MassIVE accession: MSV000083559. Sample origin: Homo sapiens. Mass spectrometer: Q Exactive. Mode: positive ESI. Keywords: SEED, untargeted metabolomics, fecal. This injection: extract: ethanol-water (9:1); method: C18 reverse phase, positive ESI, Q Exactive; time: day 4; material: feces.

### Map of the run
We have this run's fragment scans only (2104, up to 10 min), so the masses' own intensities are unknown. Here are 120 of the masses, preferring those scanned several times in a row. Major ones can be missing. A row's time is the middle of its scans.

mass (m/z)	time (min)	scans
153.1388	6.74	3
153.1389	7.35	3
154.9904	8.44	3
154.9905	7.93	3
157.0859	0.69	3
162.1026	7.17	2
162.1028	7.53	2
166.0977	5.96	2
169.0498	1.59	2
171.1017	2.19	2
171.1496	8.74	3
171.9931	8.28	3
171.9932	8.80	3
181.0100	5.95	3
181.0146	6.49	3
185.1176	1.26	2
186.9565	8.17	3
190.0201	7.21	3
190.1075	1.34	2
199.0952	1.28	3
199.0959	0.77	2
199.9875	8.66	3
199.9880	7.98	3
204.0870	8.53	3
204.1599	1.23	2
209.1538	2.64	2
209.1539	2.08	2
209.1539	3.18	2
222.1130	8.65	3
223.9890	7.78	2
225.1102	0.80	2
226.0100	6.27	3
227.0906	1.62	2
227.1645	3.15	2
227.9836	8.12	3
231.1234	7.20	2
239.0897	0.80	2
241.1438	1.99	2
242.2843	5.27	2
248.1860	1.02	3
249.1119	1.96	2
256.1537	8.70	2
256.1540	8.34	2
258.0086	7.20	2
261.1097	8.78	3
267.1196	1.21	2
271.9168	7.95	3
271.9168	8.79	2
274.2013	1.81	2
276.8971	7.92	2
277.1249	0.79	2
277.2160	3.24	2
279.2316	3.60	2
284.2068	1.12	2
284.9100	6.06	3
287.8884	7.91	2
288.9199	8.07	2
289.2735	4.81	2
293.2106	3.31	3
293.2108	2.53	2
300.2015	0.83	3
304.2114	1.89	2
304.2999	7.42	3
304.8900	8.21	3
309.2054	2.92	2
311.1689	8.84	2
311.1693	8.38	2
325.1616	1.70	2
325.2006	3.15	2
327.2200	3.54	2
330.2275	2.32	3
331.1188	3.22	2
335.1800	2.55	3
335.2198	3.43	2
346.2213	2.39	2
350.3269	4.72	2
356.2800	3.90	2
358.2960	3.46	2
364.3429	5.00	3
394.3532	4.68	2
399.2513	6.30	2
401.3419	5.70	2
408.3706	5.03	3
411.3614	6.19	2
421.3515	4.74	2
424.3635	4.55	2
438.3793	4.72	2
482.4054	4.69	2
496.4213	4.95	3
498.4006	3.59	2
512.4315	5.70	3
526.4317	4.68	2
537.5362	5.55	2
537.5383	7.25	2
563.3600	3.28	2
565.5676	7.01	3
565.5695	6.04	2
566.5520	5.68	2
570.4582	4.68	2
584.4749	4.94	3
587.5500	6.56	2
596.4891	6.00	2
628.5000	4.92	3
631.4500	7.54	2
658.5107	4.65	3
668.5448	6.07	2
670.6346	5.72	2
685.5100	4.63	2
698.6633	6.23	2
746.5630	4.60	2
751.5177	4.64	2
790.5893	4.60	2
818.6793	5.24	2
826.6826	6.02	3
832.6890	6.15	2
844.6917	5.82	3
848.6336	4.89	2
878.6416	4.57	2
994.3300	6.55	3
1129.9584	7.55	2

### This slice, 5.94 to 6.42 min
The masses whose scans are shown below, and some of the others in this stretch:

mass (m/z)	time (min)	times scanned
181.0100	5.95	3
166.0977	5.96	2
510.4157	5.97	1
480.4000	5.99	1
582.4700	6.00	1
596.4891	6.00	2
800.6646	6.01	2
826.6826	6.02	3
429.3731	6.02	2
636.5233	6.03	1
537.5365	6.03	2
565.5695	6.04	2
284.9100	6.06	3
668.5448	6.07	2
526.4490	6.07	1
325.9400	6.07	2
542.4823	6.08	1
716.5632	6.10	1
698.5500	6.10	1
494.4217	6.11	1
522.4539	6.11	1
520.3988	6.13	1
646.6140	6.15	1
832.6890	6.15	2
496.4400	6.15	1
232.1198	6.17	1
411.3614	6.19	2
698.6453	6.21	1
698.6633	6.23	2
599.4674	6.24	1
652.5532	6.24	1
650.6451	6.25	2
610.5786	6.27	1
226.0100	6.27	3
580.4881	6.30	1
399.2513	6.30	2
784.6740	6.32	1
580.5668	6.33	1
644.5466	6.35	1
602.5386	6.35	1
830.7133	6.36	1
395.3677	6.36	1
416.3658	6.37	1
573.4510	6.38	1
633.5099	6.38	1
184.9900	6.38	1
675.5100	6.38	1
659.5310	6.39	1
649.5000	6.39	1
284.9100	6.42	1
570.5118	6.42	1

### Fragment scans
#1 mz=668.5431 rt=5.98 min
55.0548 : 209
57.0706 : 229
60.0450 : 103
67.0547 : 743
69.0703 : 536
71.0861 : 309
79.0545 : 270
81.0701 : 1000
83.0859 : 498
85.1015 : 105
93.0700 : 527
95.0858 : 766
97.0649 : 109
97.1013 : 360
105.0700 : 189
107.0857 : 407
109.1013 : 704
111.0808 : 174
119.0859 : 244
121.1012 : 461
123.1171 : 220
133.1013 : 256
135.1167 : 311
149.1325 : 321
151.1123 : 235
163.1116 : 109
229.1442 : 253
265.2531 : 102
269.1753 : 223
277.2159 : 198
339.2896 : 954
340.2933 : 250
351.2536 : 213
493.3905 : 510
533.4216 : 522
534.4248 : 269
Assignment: Ion formula probably C39H74NO7+.
Fragment ions: 55.0548: C4H7+; 57.0706: C4H9+; 67.0547: C5H7+; 69.0703: C5H9+; 71.0861: C5H11+; 79.0545: C6H7+; 81.0701: C6H9+; 83.0859: C6H11+; 85.1015: C6H13+; 93.0700: C7H9+; 95.0858: C7H11+; 97.0649: C6H9O+; 97.1013: C7H13+; 105.0700: C8H9+; 107.0857: C8H11+; 109.1013: C8H13+; 111.0808: C7H11O+; 119.0859: C9H11+; 121.1012: C9H13+; 123.1171: C9H15+; 133.1013: C10H13+; 135.1167: C10H15+; 149.1325: C11H17+; 151.1123: C10H15O+; 163.1116: C11H15O+; 229.1442: C12H21O4+; 265.2531: C18H33O+; 269.1753: C15H25O4+; 277.2159: C18H29O2+; 339.2896: C21H39O3+; 351.2536: C21H35O4+; 493.3905: C30H53O5+

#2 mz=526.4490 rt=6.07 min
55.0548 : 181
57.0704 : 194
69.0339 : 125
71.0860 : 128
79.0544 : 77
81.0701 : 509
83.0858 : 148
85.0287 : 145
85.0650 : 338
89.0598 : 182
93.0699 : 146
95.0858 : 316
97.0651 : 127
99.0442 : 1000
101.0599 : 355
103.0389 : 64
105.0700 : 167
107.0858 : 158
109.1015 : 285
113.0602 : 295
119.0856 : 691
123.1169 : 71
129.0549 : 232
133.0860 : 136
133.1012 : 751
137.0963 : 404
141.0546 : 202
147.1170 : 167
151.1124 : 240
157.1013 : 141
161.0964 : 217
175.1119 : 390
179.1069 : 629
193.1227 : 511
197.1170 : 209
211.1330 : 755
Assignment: Low-mass fragments fit 157.1013 C12H13+, 151.1124 C10H15O+, 147.1170 C11H15+, 133.1012 C10H13+, 123.1169 C9H15+, 119.0856 C9H11+, 113.0602 C6H9O2+, 109.1015 C8H13+, 107.0858 C8H11+, 105.0700 C8H9+, 103.0389 C4H7O3+, 95.0858 C7H11+, 93.0699 C7H9+, 89.0598 C4H9O2+, 85.0287 C4H5O2+, 83.0858 C6H11+, 81.0701 C6H9+, 79.0544 C6H7+, 71.0860 C5H11+, 57.0704 C4H9+, 55.0548 C4H7+. Formula: undetermined. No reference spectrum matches.

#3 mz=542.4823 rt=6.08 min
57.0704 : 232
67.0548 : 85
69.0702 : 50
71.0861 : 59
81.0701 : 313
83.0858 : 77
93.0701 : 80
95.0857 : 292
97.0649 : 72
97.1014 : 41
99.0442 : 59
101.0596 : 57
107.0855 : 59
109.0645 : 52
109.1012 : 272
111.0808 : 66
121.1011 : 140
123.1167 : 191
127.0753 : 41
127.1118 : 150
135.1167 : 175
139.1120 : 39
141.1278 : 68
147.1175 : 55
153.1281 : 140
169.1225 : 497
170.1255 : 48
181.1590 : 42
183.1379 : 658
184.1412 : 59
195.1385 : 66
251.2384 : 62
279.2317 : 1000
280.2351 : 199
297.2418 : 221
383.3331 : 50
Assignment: Low-mass fragments fit 153.1281 C10H17O+, 147.1175 C11H15+, 135.1167 C10H15+, 123.1167 C9H15+, 121.1011 C9H13+, 109.1012 C8H13+, 107.0855 C8H11+, 95.0857 C7H11+, 93.0701 C7H9+, 83.0858 C6H11+, 81.0701 C6H9+, 71.0861 C5H11+, 69.0702 C5H9+, 67.0548 C5H7+, 57.0704 C4H9+. Formula: undetermined. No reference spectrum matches.

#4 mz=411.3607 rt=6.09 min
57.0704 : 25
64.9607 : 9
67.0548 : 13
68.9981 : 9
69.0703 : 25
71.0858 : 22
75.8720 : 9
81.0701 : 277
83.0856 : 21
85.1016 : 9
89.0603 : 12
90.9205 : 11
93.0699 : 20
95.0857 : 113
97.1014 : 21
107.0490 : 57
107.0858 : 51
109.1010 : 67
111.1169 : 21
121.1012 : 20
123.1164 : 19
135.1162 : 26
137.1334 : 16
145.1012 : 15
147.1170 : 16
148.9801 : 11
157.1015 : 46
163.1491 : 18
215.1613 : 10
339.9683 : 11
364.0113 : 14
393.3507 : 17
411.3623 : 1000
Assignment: Ion C29H47O+, likely [M+H]+ of C29H46O; structure open.
Fragment ions: 57.0704: C4H9+; 67.0548: C5H7+; 69.0703: C5H9+; 71.0858: C5H11+; 81.0701: C6H9+; 83.0856: C6H11+; 93.0699: C7H9+; 95.0857: C7H11+; 97.1014: C7H13+; 107.0490: C7H7O+; 107.0858: C8H11+; 109.1010: C8H13+; 111.1169: C8H15+; 121.1012: C9H13+; 123.1164: C9H15+; 135.1162: C10H15+; 137.1334: C10H17+; 145.1012: C11H13+; 147.1170: C11H15+; 157.1015: C12H13+; 163.1491: C12H19+; 393.3507: C29H45+ loss of H2O; 411.3623: precursor
Chance of each structure: Stigmasta-3,5-dien-7-one, CCC(CCC(C)C1CCC2C3C(=O)C=C4C=CCCC4(C)C3CCC12C)C(C)C as [M+H]+ 0.32; CCC(CCC(C)C1CCC2C3C(=O)C=C4CC(O)CCC4(C)C3CCC12C)C(C)C as [M+H-H2O]+ 0.06; Stigmasta-4,6-dien-3-one, CCC(CCC(C)C1CCC2C3C=CC4=CC(=O)CCC4(C)C3CCC12C)C(C)C as [M+H]+ 0.04; none of these 0.58

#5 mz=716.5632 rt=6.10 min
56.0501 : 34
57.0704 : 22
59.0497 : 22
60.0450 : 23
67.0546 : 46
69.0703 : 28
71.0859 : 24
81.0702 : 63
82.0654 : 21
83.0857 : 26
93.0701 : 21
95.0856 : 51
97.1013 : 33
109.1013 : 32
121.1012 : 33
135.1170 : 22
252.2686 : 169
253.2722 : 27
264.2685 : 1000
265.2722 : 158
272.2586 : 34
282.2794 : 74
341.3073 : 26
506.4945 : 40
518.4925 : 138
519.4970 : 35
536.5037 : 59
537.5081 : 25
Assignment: Probably HexCer 34:1;O3, C40H77NO9, as [M+H]+.
Fragment ions: 67.0546: C5H7+; 81.0702: C6H9+; 95.0856: C7H11+; 252.2686: C17H34N+; 264.2685: C18H34N+; 282.2794: C18H36NO+; 518.4925: C34H64NO2+; 536.5037: C34H66NO3+

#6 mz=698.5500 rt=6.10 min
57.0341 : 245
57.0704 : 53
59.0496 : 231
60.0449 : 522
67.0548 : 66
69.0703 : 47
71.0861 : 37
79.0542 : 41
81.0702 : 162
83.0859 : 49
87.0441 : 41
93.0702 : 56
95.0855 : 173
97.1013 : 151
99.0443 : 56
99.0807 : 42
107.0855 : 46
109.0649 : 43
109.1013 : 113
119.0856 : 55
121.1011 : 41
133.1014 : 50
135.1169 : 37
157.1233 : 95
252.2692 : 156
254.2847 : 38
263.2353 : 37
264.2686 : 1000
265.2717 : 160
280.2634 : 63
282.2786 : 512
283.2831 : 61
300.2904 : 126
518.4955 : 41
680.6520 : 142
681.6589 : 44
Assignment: Comes out with scan 5, and the two masses fit one molecule, C40H77NO9, as [M+H]+ there and [M+H-H2O]+ here. Without that clue: Low-mass fragments fit 157.1233 C9H17O2+, 133.1014 C10H13+, 119.0856 C9H11+, 109.1013 C8H13+, 97.1013 C7H13+, 95.0855 C7H11+, 93.0702 C7H9+, 81.0702 C6H9+, 67.0548 C5H7+, 60.0449 C2H6NO+, 59.0496 C3H7O+, 57.0704 C4H9+, 57.0341 C3H5O+. Ranked ion formulas (unconfirmed): C40H77NO6P+ 0.43. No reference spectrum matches.

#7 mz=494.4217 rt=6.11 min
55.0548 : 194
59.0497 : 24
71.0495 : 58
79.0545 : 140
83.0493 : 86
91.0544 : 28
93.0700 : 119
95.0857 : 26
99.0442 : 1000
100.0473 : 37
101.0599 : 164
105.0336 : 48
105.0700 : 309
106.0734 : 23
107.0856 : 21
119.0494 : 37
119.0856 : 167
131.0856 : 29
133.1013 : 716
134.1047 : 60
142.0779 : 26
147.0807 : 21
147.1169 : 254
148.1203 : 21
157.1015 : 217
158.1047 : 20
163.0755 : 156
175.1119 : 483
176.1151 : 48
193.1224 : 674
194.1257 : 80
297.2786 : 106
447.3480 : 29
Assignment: Ion C30H56NO4+, likely [M+NH4]+ of C30H52O4; structure open.
Fragment ions: 55.0548: C4H7+; 71.0495: C4H7O+; 79.0545: C6H7+; 83.0493: C5H7O+; 93.0700: C7H9+; 99.0442: C5H7O2+; 101.0599: C5H9O2+; 105.0336: C7H5O+; 105.0700: C8H9+; 119.0856: C9H11+; 133.1013: C10H13+; 147.1169: C11H15+; 157.1015: C12H13+; 163.0755: C10H11O2+; 175.1119: C12H15O+; 193.1224: C12H17O2+; 297.2786: C19H37O2+

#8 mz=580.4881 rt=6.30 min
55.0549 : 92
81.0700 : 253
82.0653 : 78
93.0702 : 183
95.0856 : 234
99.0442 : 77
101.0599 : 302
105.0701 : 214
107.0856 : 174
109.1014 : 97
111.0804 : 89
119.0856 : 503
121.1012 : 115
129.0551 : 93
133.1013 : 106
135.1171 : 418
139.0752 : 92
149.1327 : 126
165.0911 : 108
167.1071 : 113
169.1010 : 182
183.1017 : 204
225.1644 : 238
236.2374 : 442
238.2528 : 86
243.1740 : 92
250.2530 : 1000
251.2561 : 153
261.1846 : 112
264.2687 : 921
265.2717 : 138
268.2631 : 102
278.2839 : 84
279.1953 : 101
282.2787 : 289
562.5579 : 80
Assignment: Low-mass fragments fit 169.1010 C13H13+, 149.1327 C11H17+, 135.1171 C10H15+, 133.1013 C10H13+, 121.1012 C9H13+, 119.0856 C9H11+, 109.1014 C8H13+, 107.0856 C8H11+, 105.0701 C8H9+, 95.0856 C7H11+, 93.0702 C7H9+, 82.0653 C5H8N+, 81.0700 C6H9+, 55.0549 C4H7+. Formula: undetermined. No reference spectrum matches.

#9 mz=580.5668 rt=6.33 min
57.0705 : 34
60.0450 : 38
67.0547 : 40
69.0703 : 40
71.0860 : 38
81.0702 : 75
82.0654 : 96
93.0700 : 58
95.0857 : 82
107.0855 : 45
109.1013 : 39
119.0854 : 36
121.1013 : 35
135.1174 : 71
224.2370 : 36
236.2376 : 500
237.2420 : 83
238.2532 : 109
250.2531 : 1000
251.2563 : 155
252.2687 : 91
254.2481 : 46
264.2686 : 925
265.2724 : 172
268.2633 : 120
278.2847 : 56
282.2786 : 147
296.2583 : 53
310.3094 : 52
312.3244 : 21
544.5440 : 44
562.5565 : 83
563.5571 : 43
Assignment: Cer 37:1;O2, C37H73NO3, [M+H]+; ceramide by its class-specific fragments.
Fragment ions: 81.0702: C6H9+; 82.0654: C5H8N+; 93.0700: C7H9+; 95.0857: C7H11+; 107.0855: C8H11+; 135.1174: C10H15+; 236.2376: C16H30N+; 238.2532: C16H32N+; 250.2531: C17H32N+; 252.2687: C17H34N+; 254.2481: C16H32NO+; 264.2686: C18H34N+; 268.2633: C17H34NO+; 278.2847: C19H36N+; 282.2786: C18H36NO+; 296.2583: C18H34NO2+; 310.3094: C20H40NO+; 544.5440: C37H70NO+ loss of 2 H2O; 562.5565: C37H72NO2+ loss of H2O

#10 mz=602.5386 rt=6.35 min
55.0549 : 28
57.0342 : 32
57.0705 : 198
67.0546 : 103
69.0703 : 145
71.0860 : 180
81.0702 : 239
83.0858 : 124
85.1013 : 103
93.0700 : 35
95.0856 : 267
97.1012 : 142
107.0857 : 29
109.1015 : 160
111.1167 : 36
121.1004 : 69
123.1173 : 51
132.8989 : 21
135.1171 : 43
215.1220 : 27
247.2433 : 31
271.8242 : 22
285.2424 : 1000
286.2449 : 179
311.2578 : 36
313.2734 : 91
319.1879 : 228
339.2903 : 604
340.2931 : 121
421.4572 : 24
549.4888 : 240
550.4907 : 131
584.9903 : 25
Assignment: Low-mass fragments fit 123.1173 C9H15+, 109.1015 C8H13+, 97.1012 C7H13+, 95.0856 C7H11+, 85.1013 C6H13+, 83.0858 C6H11+, 81.0702 C6H9+, 71.0860 C5H11+, 69.0703 C5H9+, 67.0546 C5H7+, 57.0705 C4H9+. Ranked ion formulas (unconfirmed): C35H72NO6+ 0.11. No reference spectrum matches.

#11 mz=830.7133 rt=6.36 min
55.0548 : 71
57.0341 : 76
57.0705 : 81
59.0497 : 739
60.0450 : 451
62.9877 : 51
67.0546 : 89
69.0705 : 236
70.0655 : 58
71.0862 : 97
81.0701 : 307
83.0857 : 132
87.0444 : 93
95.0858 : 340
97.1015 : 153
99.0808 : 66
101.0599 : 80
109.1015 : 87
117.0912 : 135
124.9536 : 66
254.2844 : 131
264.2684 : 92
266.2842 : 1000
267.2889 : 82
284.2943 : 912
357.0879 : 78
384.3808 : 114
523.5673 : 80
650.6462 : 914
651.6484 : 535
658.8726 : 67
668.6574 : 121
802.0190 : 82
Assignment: A weak lead: HexCer 42:0;O3, C48H95NO9, [M+H]+.
Fragment ions: 55.0548: C4H7+; 57.0341: C3H5O+; 57.0705: C4H9+; 59.0497: C3H7O+; 60.0450: C2H6NO+; 67.0546: C5H7+; 69.0705: C5H9+; 70.0655: C4H8N+; 71.0862: C5H11+; 81.0701: C6H9+; 83.0857: C6H11+; 87.0444: C4H7O2+; 95.0858: C7H11+; 97.1015: C7H13+; 99.0808: C6H11O+; 101.0599: C5H9O2+; 109.1015: C8H13+; 117.0912: C6H13O2+; 254.2844: C17H36N+; 264.2684: C18H34N+; 266.2842: C18H36N+; 284.2943: C18H38NO+; 650.6462: C42H84NO3+; 651.6484: C46H83O+; 668.6574: C42H86NO4+

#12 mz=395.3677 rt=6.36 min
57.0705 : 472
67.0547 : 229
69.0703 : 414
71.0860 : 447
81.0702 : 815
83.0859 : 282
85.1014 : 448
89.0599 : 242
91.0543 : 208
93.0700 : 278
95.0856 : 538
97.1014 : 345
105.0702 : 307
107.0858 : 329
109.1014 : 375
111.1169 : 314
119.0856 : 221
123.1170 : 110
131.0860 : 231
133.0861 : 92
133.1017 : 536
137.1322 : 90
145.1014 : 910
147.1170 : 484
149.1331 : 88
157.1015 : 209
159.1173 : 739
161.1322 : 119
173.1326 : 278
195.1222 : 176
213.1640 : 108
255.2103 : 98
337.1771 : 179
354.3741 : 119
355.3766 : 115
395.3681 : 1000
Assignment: Ion C29H47+, likely [M+H-2H2O]+ of C29H50O2; structure open.
Fragment ions: 57.0705: C4H9+; 67.0547: C5H7+; 69.0703: C5H9+; 71.0860: C5H11+; 81.0702: C6H9+; 83.0859: C6H11+; 85.1014: C6H13+; 91.0543: C7H7+; 93.0700: C7H9+; 95.0856: C7H11+; 97.1014: C7H13+; 105.0702: C8H9+; 107.0858: C8H11+; 109.1014: C8H13+; 111.1169: C8H15+; 119.0856: C9H11+; 123.1170: C9H15+; 131.0860: C10H11+; 133.1017: C10H13+; 137.1322: C10H17+; 145.1014: C11H13+; 147.1170: C11H15+; 149.1331: C11H17+; 157.1015: C12H13+; 159.1173: C12H15+; 161.1322: C12H17+; 173.1326: C13H17+; 213.1640: C16H21+; 255.2103: C19H27+; 395.3681: precursor

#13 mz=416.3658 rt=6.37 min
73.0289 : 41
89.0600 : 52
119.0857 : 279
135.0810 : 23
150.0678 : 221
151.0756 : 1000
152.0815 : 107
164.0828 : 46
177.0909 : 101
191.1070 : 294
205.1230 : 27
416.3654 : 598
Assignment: Low-mass fragments fit 119.0857 C9H11+, 89.0600 C4H9O2+. Formula: undetermined. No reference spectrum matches.

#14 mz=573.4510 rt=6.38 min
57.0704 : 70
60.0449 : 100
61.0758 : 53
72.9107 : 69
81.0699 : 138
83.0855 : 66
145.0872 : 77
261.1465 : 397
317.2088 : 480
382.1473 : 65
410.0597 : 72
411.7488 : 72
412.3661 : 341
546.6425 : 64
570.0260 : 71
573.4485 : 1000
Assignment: Ion formula probably C36H61O5+. A better scan would help confirm this.

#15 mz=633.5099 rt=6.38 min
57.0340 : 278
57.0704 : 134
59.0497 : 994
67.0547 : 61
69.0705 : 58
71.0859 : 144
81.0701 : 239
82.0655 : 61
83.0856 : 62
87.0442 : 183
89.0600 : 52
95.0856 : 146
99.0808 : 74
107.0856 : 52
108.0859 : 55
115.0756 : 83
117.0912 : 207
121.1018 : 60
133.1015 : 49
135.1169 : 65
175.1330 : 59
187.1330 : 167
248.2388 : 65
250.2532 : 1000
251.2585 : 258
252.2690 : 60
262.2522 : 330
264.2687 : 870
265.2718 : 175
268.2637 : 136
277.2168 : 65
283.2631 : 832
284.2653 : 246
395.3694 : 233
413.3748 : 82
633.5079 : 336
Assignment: Ion formula probably C39H69O6+. A better scan would help confirm this.
Fragment ions: 57.0340: C3H5O+; 57.0704: C4H9+; 59.0497: C3H7O+; 67.0547: C5H7+; 69.0705: C5H9+; 71.0859: C5H11+; 81.0701: C6H9+; 83.0856: C6H11+; 87.0442: C4H7O2+; 95.0856: C7H11+; 99.0808: C6H11O+; 107.0856: C8H11+; 115.0756: C6H11O2+; 117.0912: C6H13O2+; 121.1018: C9H13+; 133.1015: C10H13+; 135.1169: C10H15+; 175.1330: C9H19O3+; 187.1330: C10H19O3+; 277.2168: C18H29O2+; 283.2631: C18H35O2+; 395.3694: C29H47+; 633.5079: precursor

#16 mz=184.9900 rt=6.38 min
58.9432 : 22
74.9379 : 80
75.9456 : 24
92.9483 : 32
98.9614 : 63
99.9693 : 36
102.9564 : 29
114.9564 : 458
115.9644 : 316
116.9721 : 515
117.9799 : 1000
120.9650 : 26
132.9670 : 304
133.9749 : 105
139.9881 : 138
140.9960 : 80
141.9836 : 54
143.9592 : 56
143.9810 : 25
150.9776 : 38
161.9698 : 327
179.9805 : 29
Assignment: Reads as inorganic or metal-containing ion.

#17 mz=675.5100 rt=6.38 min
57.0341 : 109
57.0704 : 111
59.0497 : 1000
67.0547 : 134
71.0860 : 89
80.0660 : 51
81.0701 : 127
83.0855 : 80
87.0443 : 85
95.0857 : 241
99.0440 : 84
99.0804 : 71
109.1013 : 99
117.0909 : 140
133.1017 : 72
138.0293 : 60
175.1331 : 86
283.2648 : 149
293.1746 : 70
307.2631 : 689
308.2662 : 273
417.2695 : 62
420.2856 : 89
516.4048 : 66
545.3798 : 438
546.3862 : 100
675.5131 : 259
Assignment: Low-mass fragments fit 138.0293 C5H4N3O2+, 133.1017 C10H13+, 109.1013 C8H13+, 95.0857 C7H11+, 87.0443 C4H7O2+, 83.0855 C6H11+, 81.0701 C6H9+, 71.0860 C5H11+, 67.0547 C5H7+, 59.0497 C3H7O+, 57.0704 C4H9+, 57.0341 C3H5O+. Ranked ion formulas (unconfirmed): C41H72O5P+ 0.17. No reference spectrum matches.

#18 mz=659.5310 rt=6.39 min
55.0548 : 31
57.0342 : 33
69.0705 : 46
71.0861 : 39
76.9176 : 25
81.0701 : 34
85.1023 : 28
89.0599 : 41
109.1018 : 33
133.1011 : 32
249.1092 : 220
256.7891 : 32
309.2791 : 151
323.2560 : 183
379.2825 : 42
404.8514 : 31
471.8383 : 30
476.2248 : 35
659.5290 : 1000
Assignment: Low-mass fragments fit 133.1011 C10H13+, 109.1018 C8H13+, 89.0599 C4H9O2+, 85.1023 C6H13+, 81.0701 C6H9+, 71.0861 C5H11+, 69.0705 C5H9+, 57.0342 C3H5O+, 55.0548 C4H7+. Formula: undetermined. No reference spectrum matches.

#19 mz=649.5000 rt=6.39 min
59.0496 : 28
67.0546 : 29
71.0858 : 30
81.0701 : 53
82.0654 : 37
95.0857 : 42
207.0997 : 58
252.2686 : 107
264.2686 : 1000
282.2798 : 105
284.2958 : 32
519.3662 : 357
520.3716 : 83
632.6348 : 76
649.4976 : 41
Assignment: The ion is C37H70NaO7+. This ion alone may not settle the call. Some main peaks are unassigned, so the spectrum may be mixed.

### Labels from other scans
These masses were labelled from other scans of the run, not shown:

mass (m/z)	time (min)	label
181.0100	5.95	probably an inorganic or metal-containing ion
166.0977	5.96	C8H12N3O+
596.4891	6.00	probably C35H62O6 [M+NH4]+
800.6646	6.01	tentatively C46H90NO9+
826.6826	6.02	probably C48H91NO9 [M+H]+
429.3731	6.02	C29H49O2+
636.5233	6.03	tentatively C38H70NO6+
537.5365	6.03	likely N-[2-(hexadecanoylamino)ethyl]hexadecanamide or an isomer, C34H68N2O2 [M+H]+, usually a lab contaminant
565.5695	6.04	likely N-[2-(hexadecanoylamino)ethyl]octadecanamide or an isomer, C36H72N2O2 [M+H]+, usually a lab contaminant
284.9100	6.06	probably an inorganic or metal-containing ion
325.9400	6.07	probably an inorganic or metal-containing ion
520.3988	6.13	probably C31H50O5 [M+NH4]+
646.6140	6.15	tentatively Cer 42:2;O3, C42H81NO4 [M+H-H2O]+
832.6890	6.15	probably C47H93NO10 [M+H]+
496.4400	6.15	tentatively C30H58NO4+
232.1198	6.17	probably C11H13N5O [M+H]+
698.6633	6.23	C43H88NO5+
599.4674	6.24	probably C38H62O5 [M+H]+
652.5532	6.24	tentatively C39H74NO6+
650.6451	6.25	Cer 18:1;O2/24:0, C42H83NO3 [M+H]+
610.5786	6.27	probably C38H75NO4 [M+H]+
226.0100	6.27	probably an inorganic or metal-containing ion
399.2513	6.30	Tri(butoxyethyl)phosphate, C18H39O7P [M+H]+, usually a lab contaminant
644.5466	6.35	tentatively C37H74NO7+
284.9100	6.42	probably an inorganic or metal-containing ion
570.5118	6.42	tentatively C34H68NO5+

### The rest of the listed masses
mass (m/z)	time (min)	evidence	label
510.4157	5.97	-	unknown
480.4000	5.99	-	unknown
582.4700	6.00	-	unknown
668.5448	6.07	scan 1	tentatively C39H74NO7+
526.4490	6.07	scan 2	unknown
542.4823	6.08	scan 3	unknown
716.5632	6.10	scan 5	likely HexCer 34:1;O3, C40H77NO9 [M+H]+
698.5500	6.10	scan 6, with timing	probably [M+H-H2O]+ of the molecule that gives 716.5632 (likely HexCer 34:1;O3)
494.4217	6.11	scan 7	probably C30H52O4 [M+NH4]+
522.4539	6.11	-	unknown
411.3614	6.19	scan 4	probably C29H46O [M+H]+
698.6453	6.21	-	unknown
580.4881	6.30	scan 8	unknown
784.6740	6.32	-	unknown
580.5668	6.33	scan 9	Cer 37:1;O2, C37H73NO3 [M+H]+
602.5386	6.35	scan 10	unknown
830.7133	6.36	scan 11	tentatively HexCer 42:0;O3, C48H95NO9 [M+H]+
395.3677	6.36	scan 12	probably C29H50O2 [M+H-2H2O]+
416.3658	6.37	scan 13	unknown
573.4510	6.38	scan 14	tentatively C36H61O5+
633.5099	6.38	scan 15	tentatively C39H69O6+
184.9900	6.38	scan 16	probably an inorganic or metal-containing ion
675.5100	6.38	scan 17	unknown
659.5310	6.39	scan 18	unknown
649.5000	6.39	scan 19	probably C37H70NaO7+ (the spectrum may be mixed)

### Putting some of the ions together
- At 6.10 min, 2 masses probably come from one molecule, likely HexCer 34:1;O3 (C40H77NO9): 716.5632 [M+H]+ and 698.5500 [M+H-H2O]+.